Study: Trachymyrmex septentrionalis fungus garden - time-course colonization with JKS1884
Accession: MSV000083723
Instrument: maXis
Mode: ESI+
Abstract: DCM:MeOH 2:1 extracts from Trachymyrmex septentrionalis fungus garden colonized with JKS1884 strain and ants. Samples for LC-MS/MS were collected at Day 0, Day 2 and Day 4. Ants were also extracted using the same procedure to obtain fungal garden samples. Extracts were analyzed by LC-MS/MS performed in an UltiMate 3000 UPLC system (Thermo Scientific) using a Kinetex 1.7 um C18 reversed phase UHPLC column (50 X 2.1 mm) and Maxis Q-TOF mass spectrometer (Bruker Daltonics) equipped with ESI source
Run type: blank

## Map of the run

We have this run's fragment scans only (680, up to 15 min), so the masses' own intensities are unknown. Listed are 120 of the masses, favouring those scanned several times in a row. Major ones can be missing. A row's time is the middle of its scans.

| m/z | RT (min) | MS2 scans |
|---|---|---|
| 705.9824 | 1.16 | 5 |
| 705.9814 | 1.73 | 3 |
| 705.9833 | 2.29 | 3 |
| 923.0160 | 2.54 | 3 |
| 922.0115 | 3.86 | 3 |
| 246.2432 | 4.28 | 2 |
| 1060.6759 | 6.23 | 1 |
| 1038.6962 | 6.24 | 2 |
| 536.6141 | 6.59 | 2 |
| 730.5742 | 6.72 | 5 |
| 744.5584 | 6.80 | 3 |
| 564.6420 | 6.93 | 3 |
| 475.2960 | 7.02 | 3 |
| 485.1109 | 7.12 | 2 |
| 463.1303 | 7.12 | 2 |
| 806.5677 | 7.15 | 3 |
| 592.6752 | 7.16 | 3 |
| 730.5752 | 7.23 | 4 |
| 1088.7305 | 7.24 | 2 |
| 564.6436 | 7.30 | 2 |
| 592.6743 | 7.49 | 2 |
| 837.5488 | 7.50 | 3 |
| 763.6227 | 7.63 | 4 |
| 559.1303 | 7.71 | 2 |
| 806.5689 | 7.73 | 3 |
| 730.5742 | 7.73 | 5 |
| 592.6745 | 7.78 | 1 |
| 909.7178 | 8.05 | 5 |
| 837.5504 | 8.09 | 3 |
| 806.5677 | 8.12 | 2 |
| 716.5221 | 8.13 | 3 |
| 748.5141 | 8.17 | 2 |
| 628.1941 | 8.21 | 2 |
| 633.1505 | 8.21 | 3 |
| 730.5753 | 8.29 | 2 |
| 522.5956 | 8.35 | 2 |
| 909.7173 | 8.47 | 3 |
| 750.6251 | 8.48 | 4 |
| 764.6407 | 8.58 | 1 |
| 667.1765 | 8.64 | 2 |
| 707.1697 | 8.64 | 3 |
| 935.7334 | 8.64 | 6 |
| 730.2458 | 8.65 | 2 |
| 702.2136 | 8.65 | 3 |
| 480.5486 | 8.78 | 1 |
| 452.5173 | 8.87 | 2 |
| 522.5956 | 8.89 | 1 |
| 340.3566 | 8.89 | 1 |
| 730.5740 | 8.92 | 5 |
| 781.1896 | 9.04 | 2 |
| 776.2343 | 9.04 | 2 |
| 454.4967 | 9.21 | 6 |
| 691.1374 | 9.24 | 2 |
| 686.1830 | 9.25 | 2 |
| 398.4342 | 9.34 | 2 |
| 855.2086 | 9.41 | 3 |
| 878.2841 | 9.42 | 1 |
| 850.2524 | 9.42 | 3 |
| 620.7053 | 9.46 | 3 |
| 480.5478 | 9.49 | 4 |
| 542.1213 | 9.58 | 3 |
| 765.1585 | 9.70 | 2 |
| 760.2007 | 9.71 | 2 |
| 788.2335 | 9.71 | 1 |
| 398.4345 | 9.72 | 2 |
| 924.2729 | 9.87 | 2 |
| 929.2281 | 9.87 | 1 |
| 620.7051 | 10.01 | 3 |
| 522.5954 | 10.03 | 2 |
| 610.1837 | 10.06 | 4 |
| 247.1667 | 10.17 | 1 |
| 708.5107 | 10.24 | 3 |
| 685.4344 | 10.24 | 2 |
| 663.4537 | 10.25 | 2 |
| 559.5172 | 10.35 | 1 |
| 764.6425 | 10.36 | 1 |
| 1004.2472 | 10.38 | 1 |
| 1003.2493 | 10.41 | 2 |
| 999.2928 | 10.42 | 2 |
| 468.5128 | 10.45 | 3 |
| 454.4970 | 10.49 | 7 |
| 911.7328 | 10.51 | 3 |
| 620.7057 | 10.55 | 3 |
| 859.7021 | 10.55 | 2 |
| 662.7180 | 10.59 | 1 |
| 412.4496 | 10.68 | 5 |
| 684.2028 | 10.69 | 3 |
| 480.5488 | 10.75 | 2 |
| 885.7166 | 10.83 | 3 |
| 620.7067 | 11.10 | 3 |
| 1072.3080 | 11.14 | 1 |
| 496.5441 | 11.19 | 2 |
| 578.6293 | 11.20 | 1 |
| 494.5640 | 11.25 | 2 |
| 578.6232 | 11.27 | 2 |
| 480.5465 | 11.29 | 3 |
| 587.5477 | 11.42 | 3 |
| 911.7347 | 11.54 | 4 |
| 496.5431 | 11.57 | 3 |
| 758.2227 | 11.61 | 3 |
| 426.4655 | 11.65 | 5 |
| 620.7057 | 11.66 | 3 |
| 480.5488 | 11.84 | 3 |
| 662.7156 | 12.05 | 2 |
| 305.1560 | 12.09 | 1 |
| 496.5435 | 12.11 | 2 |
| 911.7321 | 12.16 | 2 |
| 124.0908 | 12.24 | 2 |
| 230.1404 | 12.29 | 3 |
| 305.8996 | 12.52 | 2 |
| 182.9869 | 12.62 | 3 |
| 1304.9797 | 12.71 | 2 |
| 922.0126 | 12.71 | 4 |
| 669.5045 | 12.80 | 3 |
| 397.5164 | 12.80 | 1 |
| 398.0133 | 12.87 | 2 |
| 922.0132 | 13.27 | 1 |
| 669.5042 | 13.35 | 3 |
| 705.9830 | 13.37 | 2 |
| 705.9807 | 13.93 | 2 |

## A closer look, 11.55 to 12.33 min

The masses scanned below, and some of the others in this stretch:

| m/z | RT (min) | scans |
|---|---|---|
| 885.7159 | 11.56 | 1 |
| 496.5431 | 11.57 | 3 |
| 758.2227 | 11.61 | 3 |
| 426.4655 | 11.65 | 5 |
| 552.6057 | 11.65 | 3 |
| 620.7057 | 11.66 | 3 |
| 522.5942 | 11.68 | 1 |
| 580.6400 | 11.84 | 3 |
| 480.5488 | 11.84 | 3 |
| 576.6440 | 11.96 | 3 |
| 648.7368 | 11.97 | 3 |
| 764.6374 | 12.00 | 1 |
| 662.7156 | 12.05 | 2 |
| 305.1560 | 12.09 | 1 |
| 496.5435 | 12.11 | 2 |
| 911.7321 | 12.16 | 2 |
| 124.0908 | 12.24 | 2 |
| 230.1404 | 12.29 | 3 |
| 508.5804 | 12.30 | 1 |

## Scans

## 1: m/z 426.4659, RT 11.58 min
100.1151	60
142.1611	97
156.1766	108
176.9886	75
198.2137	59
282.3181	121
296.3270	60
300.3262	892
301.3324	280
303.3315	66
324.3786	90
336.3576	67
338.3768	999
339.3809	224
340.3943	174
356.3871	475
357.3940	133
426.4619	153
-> Ion formula probably C28H60NO+. This scan alone may not settle the call.

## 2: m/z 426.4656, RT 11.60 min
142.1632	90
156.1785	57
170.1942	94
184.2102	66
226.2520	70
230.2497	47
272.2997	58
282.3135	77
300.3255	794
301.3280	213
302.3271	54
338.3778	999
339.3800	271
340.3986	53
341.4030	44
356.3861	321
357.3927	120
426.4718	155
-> Ion formula probably C28H60NO+. This scan alone may not settle the call.

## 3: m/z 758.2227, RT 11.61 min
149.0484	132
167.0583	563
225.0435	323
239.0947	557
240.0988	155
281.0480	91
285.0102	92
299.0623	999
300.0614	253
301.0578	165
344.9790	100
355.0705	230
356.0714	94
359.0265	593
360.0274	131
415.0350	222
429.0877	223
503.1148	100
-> Likely siloxane background ion.

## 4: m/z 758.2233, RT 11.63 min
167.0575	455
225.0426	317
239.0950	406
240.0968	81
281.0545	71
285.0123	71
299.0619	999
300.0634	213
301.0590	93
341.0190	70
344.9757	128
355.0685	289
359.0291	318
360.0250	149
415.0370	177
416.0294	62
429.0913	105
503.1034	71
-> Likely siloxane background ion.

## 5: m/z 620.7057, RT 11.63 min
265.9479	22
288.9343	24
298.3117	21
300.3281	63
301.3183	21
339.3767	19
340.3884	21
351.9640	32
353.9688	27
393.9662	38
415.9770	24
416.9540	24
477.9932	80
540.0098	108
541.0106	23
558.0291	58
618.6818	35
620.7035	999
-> Likely inorganic or metal-containing ion. This scan alone may not settle the call.

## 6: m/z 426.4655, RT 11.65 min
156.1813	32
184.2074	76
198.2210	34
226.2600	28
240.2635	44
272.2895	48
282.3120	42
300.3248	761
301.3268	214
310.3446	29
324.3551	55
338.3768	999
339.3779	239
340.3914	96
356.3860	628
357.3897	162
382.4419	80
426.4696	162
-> Ion formula probably C28H60NO+. This scan alone may not settle the call.

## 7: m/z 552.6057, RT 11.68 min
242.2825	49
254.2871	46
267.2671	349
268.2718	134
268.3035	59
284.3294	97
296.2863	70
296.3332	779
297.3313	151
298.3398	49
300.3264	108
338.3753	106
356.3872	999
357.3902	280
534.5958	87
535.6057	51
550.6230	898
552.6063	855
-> Ion formula probably C37H78NO+.

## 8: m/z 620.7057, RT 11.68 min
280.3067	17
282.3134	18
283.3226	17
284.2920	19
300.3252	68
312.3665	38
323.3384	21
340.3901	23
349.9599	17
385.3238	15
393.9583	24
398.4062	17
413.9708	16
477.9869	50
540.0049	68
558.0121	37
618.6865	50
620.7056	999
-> Likely inorganic or metal-containing ion. This scan alone may not settle the call.

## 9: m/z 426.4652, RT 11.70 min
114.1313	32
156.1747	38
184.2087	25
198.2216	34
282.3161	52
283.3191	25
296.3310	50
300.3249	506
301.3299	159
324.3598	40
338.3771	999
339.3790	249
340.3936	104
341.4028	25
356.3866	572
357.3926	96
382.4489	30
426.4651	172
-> Ion formula probably C28H60NO+. This scan alone may not settle the call.

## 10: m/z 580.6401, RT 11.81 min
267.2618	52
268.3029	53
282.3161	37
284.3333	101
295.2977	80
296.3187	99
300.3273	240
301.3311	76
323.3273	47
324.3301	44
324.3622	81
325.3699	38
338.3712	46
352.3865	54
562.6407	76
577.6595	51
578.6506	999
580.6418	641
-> Ion formula probably C39H82NO+. This scan alone may not settle the call.

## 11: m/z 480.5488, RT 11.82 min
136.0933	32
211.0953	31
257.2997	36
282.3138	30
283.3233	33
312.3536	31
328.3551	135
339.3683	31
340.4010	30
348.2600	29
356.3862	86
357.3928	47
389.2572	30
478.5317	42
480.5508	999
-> Ion formula probably C33H70N+.

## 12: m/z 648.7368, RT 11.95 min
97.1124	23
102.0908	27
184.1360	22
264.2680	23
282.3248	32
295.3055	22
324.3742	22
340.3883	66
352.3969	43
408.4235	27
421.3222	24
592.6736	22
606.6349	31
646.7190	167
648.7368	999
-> Ion formula probably C45H94N+. This scan alone may not settle the call.

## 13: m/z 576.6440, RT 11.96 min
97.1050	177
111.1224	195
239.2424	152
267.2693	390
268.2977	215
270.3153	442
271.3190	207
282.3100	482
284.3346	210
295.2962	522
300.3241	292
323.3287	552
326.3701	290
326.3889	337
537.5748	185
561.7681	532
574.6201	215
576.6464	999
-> Ion formula probably C40H82N+. Much of the strong signal is not assigned to this ion.

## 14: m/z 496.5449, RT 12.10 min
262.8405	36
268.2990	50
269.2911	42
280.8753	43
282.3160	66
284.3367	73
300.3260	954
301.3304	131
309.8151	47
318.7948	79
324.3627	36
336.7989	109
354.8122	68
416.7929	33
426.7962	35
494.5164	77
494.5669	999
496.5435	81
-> Ion formula C33H70NO+; adduct and structure open. This scan alone may not settle the call. Much of the strong signal is not assigned to this ion.

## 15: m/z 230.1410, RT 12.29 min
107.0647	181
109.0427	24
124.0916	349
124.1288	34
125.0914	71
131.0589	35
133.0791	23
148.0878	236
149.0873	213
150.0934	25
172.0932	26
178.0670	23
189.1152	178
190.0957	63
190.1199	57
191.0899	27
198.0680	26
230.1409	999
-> Ion formula C12H16N5+; adduct and structure open. This scan alone may not settle the call.

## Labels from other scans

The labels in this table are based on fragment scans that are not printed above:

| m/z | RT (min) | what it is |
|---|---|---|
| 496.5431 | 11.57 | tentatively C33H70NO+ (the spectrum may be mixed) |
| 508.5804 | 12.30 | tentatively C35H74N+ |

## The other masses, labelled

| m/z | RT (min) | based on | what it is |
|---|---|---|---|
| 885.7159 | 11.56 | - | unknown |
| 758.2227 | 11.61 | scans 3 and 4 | probably a siloxane background ion |
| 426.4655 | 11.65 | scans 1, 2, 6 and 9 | tentatively C28H60NO+ |
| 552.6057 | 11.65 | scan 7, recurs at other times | tentatively C37H78NO+ (perhaps background, or a peak's tail) |
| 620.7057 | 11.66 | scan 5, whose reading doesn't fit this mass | unknown |
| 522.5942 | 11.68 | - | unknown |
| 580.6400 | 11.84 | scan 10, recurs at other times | tentatively C39H82NO+ (perhaps background, or a peak's tail) |
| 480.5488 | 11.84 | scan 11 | tentatively C33H70N+ |
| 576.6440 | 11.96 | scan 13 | tentatively C40H82N+ (the spectrum may be mixed) |
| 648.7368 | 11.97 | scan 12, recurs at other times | tentatively C45H94N+ (perhaps background, or a peak's tail) |
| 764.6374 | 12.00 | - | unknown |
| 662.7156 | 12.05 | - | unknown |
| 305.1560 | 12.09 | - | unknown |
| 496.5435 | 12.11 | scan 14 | probably C33H70NO+ (the spectrum may be mixed) |
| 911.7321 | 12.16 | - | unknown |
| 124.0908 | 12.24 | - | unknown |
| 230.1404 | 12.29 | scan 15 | probably C12H16N5+ |